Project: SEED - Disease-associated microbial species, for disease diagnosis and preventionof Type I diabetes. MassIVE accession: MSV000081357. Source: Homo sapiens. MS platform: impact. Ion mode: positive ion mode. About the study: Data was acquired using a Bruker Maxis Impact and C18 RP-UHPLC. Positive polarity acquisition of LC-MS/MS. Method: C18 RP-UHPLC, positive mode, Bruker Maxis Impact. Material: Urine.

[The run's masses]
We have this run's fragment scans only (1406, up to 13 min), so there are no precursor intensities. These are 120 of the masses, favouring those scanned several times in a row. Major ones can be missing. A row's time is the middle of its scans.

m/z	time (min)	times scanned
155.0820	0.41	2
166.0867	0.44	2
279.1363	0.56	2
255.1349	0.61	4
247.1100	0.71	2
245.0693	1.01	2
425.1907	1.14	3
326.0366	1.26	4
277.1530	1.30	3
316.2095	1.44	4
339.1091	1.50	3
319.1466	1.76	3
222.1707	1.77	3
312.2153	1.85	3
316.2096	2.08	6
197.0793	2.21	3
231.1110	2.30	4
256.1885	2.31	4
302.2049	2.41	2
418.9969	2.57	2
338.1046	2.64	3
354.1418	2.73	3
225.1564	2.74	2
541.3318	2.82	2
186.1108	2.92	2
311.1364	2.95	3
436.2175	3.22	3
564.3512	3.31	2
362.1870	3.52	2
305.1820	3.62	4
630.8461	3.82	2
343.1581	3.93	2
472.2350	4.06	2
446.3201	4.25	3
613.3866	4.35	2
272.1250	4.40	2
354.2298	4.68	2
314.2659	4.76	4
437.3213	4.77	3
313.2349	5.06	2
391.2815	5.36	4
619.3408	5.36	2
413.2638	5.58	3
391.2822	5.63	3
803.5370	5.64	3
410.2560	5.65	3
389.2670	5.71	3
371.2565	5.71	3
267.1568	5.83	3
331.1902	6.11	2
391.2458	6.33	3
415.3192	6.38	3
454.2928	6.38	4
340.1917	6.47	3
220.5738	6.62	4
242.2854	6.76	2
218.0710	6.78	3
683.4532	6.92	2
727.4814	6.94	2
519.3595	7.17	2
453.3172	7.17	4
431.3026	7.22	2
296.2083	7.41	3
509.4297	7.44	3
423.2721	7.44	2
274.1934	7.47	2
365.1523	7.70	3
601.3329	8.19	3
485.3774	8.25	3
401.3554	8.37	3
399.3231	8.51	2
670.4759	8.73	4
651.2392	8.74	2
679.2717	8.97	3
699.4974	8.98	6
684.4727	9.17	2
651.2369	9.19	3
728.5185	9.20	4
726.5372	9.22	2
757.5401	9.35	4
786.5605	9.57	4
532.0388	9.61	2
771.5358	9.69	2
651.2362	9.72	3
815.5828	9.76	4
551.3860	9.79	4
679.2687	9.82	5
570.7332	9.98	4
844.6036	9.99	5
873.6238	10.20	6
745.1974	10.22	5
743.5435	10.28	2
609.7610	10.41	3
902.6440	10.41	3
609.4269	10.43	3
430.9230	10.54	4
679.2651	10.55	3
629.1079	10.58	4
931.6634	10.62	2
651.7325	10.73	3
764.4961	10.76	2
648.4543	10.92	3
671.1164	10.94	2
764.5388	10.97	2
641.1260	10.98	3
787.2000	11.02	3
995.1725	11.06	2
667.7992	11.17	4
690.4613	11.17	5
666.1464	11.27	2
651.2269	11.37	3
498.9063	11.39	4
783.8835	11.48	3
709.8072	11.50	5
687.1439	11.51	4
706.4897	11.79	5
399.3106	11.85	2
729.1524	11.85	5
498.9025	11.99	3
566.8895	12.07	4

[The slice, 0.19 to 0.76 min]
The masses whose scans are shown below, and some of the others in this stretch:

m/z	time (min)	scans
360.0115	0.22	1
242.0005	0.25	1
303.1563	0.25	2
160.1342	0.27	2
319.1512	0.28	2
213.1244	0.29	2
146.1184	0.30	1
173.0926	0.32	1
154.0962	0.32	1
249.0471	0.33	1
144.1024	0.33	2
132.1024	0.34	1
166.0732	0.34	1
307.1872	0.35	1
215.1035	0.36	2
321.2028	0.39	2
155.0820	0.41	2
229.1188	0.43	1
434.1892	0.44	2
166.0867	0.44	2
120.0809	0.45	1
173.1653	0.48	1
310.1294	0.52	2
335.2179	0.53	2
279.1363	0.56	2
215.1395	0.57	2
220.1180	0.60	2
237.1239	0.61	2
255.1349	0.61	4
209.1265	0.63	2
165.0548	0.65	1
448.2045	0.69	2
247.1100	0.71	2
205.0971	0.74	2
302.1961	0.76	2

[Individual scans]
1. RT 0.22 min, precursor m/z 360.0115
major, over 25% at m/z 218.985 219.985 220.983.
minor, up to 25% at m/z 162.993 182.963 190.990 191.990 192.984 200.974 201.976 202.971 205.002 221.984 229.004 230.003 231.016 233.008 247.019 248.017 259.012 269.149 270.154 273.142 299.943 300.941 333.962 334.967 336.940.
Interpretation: Formula candidates: C11H10N3O9S+, score 0.09.

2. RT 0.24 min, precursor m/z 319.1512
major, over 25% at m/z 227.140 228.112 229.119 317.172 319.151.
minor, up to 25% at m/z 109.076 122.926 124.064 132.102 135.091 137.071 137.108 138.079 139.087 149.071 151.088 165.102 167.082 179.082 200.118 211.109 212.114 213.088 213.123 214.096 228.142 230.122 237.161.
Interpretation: Precursor loses C6H12O6 to 139.087. Small ions: 137.108 C8H13N2+.

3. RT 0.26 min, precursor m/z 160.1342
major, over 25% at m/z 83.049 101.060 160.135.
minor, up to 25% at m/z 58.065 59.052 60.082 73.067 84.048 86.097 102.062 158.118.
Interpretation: Composition C8H18NO2+; not identified further. Confidence 1.00.
Peaks: 60.082 C3H10N+ loss of C5H8O2; 83.049 C5H7O+; 86.097 C5H12N+ loss of C3H6O2; 101.060 C5H9O2+ loss of C3H9N; 160.135 precursor

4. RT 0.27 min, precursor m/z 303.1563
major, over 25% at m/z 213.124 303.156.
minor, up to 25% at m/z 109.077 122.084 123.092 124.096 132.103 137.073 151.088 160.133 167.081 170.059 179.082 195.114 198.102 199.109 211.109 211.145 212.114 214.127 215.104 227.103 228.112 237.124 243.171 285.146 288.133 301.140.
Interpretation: Likely formula C13H22N2O6 ([M+H]+, ion C13H23N2O6+). Confidence 0.73.
Candidates for C13H22N2O6 [M+H]+, with the chance of each: CC(c1cnc(CC(O)C(O)CO)cn1)C(O)C(O)CO (5%); Palythinol, COC1=C(NC(C)CO)CC(O)(CO)CC1=NCC(=O)O (3%); COC1=C(NCC(C)O)CC(O)(CO)CC1=NCC(=O)O (3%); not listed (89%)
Peaks: 123.092 C7H11N2+ loss of C6H12O6; 195.114 C10H15N2O2+ loss of C3H8O4; 211.109 C10H15N2O3+ loss of C3H8O3; 213.124 C10H17N2O3+ loss of C3H6O3; 303.156 precursor

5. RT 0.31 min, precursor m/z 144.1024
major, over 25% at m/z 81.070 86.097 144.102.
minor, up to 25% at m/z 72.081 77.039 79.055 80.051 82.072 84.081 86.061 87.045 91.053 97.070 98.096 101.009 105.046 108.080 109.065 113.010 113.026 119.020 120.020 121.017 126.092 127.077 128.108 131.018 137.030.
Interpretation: Composition C7H14NO2+; not identified further. Confidence 1.00.
Peaks: 72.081 C4H10N+ loss of C3H4O2; 77.039 C6H5+; 79.055 C6H7+; 80.051 C5H6N+; 81.070 C6H9+ loss of CH5NO2; 84.081 C5H10N+ loss of C2H4O2; 86.061 C4H8NO+ loss of C3H6O; 86.097 C5H12N+ loss of C2H2O2; 87.045 C4H7O2+ loss of C3H7N; 91.053 C7H7+ loss of 2 H2O + NH3; 98.096 C6H12N+ loss of CH2O2; 108.080 C7H10N+ loss of 2 H2O; 109.065 C7H9O+ loss of H2O + NH3; 126.092 C7H12NO+ loss of H2O; 144.102 precursor

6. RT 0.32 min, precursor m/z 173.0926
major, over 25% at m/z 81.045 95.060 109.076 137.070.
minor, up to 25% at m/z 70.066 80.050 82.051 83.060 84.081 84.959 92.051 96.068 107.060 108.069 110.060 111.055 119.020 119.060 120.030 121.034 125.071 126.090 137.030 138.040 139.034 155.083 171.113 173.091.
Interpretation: [M+H]+ of C7H12N2O3; best candidate, uncertain: 4-(1H-imidazol-5-yl)butane-1,2,3-triol, OCC(O)C(O)Cc1cnc[nH]1. Confidence 0.57.
Candidates for C7H12N2O3 [M+H]+, with the chance of each: 4-(1H-imidazol-5-yl)butane-1,2,3-triol, OCC(O)C(O)Cc1cnc[nH]1 (57%); not listed (43%)
Peaks: 70.066 C4H8N+ loss of C3H5NO3; 80.050 C5H6N+ loss of C2H7NO3; 81.045 C4H5N2+ loss of C3H8O3; 83.060 C4H7N2+ loss of C3H6O3; 84.081 C5H10N+ loss of C2H3NO3; 92.051 C6H6N+; 95.060 C5H7N2+ loss of C2H6O3; 107.060 C6H7N2+; 109.076 C6H9N2+ loss of CH2O2 + H2O; 110.060 C6H8NO+ loss of CH5NO2; 111.055 C5H7N2O+ loss of C2H6O2; 119.060 C7H7N2+ loss of 3 H2O; 125.071 C6H9N2O+ loss of CH4O2; 137.070 C7H9N2O+ loss of 2 H2O; 155.083 C7H11N2O2+ loss of H2O; 173.091 precursor

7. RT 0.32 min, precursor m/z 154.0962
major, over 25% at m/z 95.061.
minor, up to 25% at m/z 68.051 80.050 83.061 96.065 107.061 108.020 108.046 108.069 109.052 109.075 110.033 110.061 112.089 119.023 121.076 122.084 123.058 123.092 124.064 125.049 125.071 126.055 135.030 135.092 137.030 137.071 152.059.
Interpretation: Composition C7H12N3O+; not identified further. Confidence 0.99.
Peaks: 68.051 C4H6N+ loss of C3H6N2O; 83.061 C4H7N2+ loss of C3H5NO; 95.061 C5H7N2+ loss of C2H5NO; 107.061 C6H7N2+ loss of CH5NO; 109.075 C6H9N2+ loss of CH3NO; 110.033 C4H4N3O+ loss of C3H8; 110.061 C6H8NO+ loss of CH4N2; 125.071 C6H9N2O+ loss of CH3N; 137.071 C7H9N2O+ loss of NH3

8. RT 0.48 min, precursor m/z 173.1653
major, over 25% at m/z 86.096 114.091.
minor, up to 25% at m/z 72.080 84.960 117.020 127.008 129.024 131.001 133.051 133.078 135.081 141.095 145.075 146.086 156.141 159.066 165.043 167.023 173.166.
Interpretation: Likely formula C9H20N2O ([M+H]+, ion C9H21N2O+). A better scan would help confirm this. Confidence 0.88.
Peaks: 72.080 C4H10N+ loss of C5H11NO; 86.096 C5H12N+ loss of C4H9NO; 114.091 C6H12NO+ loss of C3H9N; 173.166 precursor

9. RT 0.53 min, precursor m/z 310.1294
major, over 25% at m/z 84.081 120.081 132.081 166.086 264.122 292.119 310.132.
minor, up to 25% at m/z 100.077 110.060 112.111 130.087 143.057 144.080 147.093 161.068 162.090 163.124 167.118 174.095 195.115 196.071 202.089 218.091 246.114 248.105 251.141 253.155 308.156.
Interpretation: Ion formula probably C15H20NO6+. Confidence 0.53.
Peaks: 84.081 C5H10N+; 100.077 C5H10NO+; 110.060 C6H8NO+; 112.111 C7H14N+ loss of C8H6O6; 120.081 C8H10N+ loss of C7H10O6; 130.087 C6H12NO2+ loss of C9H8O4; 132.081 C9H10N+ loss of C6H10O6; 144.080 C10H10N+ loss of C5H10O6; 162.090 C10H12NO+ loss of C5H8O5; 166.086 C9H12NO2+ loss of C6H8O4; 246.114 C14H16NO3+ loss of CH2O2 + H2O; 264.122 C14H18NO4+ loss of CH2O2; 292.119 C15H18NO5+ loss of H2O

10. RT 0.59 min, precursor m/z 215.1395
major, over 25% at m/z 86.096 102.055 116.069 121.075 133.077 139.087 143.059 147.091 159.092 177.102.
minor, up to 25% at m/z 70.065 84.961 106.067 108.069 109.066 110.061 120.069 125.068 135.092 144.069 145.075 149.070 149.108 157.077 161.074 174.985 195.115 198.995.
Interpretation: Ion formula probably C10H19N2O3+. A better scan would help confirm this. Confidence 0.81.
Candidates for C10H18N2O3 [M+H]+, with the chance of each: Valylproline, CC(C)C(N)C(=O)N1CCCC1C(=O)O (11%); not listed (89%)
Peaks: 70.065 C4H8N+ loss of C6H11NO3; 86.096 C5H12N+ loss of C5H7NO3; 102.055 C4H8NO2+ loss of C6H11NO; 109.066 C7H9O+ loss of C3H10N2O2; 110.061 C6H8NO+ loss of C4H11NO2; 116.069 C5H10NO2+ loss of C5H9NO; 121.075 C7H9N2+; 133.077 C8H9N2+; 135.092 C8H11N2+; 139.087 C7H11N2O+ loss of C3H8O2; 145.075 C9H9N2+; 147.091 C9H11N2+; 149.070 C8H9N2O+; 149.108 C9H13N2+

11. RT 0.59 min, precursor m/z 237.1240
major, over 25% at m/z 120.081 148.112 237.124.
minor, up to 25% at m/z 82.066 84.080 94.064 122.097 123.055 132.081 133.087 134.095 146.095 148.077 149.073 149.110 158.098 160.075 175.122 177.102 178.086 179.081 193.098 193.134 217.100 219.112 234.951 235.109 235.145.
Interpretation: Ion formula probably C12H17N2O3+. A better scan would help confirm this. Confidence 0.79.
Peaks: 82.066 C5H8N+ loss of C7H9NO3; 84.080 C5H10N+ loss of C7H7NO3; 94.064 C6H8N+ loss of C6H9NO3; 120.081 C8H10N+ loss of C4H7NO3; 122.097 C8H12N+ loss of C4H5NO3; 123.055 C6H7N2O+ loss of C6H10O2; 132.081 C9H10N+ loss of C3H7NO3; 134.095 C9H12N+ loss of C3H5NO3; 146.095 C10H12N+ loss of C2H5NO3; 148.077 C9H10NO+ loss of C3H7NO2; 148.112 C10H14N+ loss of C2H3NO3; 160.075 C10H10NO+ loss of C2H7NO2; 175.122 C11H15N2+ loss of CH2O3; 177.102 C10H13N2O+ loss of C2H4O2; 178.086 C10H12NO2+ loss of C2H5NO; 179.081 C9H11N2O2+ loss of C3H6O; 193.098 C10H13N2O2+ loss of C2H4O; 193.134 C11H17N2O+ loss of CO2; 219.112 C12H15N2O2+ loss of H2O; 237.124 precursor

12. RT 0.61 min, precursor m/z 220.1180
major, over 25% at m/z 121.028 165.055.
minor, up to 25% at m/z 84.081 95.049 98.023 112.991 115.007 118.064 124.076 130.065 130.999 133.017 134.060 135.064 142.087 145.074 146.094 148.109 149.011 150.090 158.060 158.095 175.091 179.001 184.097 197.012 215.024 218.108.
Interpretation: [M+H]+ of C9H17NO5; best candidate, uncertain: pantothenic acid, CC(C)(CO)C(O)C(=O)NCCC(=O)O. Confidence 0.68.
Candidates for C9H17NO5 [M+H]+, with the chance of each: pantothenic acid, CC(C)(CO)C(O)C(=O)NCCC(=O)O (68%); 3-[(2,4-dihydroxy-4-methylpentanoyl)amino]propanoic acid, CC(C)(O)CC(O)C(=O)NCCC(=O)O (3%); not listed (29%)
Peaks: 84.081 C5H10N+ loss of C4H8O5; 95.049 C6H7O+; 98.023 C4H4NO2+; 118.064 C8H8N+; 121.028 C7H5O2+; 124.076 C7H10NO+; 130.065 C9H8N+; 134.060 C8H8NO+; 142.087 C7H12NO2+ loss of C2H6O3; 184.097 C9H14NO3+ loss of 2 H2O

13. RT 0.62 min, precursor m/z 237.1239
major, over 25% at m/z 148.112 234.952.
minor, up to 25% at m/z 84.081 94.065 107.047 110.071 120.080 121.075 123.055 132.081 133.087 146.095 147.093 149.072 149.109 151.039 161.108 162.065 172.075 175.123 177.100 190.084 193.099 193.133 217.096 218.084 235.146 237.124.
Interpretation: Ion formula probably C12H17N2O3+. A better scan would help confirm this. Confidence 0.85.
Peaks: 84.081 C5H10N+ loss of C7H7NO3; 94.065 C6H8N+ loss of C6H9NO3; 120.080 C8H10N+ loss of C4H7NO3; 121.075 C7H9N2+ loss of C5H8O3; 123.055 C6H7N2O+ loss of C6H10O2; 132.081 C9H10N+ loss of C3H7NO3; 146.095 C10H12N+ loss of C2H5NO3; 148.112 C10H14N+ loss of C2H3NO3; 149.072 C8H9N2O+ loss of C4H8O2; 151.039 C8H7O3+ loss of C4H10N2; 161.108 C10H13N2+ loss of C2H4O3; 172.075 C11H10NO+; 175.123 C11H15N2+ loss of CH2O3; 177.100 C10H13N2O+ loss of C2H4O2; 190.084 C11H12NO2+ loss of CH5NO; 193.133 C11H17N2O+ loss of CO2; 237.124 precursor

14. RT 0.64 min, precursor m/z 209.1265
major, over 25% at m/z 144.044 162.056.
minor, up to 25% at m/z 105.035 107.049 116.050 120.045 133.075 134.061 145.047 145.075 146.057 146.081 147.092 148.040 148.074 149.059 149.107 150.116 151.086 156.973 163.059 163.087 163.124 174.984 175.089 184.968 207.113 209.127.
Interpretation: Ion formula probably C11H17N2O2+. A better scan would help confirm this. Much of the strong signal is not assigned to this ion.

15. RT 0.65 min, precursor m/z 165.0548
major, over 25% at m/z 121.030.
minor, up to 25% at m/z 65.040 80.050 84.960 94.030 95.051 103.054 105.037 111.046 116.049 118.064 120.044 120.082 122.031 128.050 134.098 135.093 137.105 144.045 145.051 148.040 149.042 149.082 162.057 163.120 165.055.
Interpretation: Ion formula probably C9H9O3+. Possibly formed in the source. Confidence 0.81.
Peaks: 95.051 C6H7O+ loss of C3H2O2; 111.046 C6H7O2+ loss of C3H2O; 121.030 C7H5O2+ loss of C2H4O; 165.055 precursor

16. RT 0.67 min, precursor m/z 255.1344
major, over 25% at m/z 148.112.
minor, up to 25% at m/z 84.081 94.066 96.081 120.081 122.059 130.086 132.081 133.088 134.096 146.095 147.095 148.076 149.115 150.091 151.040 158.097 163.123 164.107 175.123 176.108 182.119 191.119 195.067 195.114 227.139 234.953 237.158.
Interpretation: Likely formula C12H18N2O4 ([M+H]+, ion C12H19N2O4+). Confidence 0.87.
Peaks: 84.081 C5H10N+ loss of C7H9NO4; 94.066 C6H8N+ loss of C6H11NO4; 96.081 C6H10N+ loss of C6H9NO4; 120.081 C8H10N+ loss of C4H9NO4; 122.059 C7H8NO+ loss of C5H11NO3; 130.086 C6H12NO2+ loss of C6H7NO2; 132.081 C9H10N+ loss of C3H9NO4; 134.096 C9H12N+ loss of C3H7NO4; 146.095 C10H12N+ loss of C2H7NO4; 148.112 C10H14N+ loss of C2H5NO4; 150.091 C9H12NO+ loss of C3H7NO3; 151.040 C8H7O3+ loss of C4H12N2O; 158.097 C11H12N+; 163.123 C10H15N2+ loss of C2H4O4; 164.107 C10H14NO+ loss of C2H5NO3; 175.123 C11H15N2+ loss of CH4O4; 182.119 C10H16NO2+ loss of C2H3NO2; 191.119 C11H15N2O+ loss of CH2O2 + H2O; 195.114 C10H15N2O2+ loss of C2H4O2; 227.139 C11H19N2O3+ loss of CO

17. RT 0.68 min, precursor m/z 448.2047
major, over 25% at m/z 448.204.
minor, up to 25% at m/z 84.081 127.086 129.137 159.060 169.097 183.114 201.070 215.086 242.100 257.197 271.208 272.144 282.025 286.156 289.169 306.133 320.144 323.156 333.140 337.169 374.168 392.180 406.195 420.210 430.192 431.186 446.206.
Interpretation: Precursor loses H2O to 430.192, CO to 420.210, C2H2O to 406.195, C6H10O5 to 286.156. Small ions: 129.137 C7H17N2+, 84.081 C5H10N+. Often a marker: 84.081 (lysine or pipecolate immonium); isomers are possible. Formula candidates: C22H30N3O7+, score 0.37.

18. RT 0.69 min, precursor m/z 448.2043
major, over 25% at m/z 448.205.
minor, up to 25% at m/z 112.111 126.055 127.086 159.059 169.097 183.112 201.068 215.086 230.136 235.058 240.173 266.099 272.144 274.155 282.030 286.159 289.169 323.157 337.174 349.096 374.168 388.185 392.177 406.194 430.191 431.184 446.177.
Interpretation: Precursor loses C2H2O to 406.194, C2H4O2 to 388.185. Small ions: 112.111 C7H14N+. Formula candidates: C26H30N3O2S+, score 0.27.

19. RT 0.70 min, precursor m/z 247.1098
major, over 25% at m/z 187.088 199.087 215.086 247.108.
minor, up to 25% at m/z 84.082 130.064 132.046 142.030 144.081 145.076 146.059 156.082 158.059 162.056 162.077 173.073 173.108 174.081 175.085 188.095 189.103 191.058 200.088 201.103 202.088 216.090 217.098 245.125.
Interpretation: Likely calcium adduct ion: CaC9H21NO4+. Confidence 0.65.

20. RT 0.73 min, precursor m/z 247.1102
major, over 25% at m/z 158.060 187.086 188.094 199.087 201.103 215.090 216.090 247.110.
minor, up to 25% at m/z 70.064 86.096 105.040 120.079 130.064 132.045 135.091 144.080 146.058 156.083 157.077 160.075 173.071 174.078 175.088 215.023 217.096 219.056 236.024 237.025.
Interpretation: Likely calcium adduct ion: CaC9H21NO4+. Confidence 0.65.

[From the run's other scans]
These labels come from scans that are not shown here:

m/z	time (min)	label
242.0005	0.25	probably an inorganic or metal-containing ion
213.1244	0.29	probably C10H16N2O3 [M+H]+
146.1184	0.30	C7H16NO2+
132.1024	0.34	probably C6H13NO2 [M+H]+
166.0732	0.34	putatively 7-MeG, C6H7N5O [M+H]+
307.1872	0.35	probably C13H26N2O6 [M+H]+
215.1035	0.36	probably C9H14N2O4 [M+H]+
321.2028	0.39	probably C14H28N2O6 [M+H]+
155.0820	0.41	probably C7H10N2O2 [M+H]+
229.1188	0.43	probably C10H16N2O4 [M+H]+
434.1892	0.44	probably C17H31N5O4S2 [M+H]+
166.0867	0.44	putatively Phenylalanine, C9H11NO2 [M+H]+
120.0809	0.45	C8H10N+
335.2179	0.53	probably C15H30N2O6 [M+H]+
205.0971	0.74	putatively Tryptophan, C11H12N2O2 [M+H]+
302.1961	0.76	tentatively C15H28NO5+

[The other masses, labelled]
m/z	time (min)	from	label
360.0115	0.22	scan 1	unknown
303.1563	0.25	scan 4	probably C13H22N2O6 [M+H]+
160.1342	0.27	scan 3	C8H18NO2+
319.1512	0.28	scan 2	unknown
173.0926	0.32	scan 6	tentatively 4-(1H-imidazol-5-yl)butane-1,2,3-triol, C7H12N2O3 [M+H]+
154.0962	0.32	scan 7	C7H12N3O+
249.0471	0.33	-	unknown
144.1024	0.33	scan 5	C7H14NO2+
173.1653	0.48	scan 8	probably C9H20N2O [M+H]+
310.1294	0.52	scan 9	tentatively C15H20NO6+
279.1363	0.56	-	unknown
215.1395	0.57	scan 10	tentatively C10H19N2O3+
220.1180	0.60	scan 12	tentatively pantothenic acid, C9H17NO5 [M+H]+
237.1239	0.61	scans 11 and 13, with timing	probably [M+H-H2O]+ of the molecule that gives 255.1349 (C12H18N2O4)
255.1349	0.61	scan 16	probably C12H18N2O4 [M+H]+
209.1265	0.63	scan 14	tentatively C11H17N2O2+ (the spectrum may be mixed)
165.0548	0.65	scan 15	tentatively C9H9O3+
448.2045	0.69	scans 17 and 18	unknown
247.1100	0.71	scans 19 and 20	probably a calcium adduct ion

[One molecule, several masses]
- At 0.61 min, 2 masses probably come from one molecule, C12H18N2O4: 255.1349 [M+H]+ and 237.1239 [M+H-H2O]+.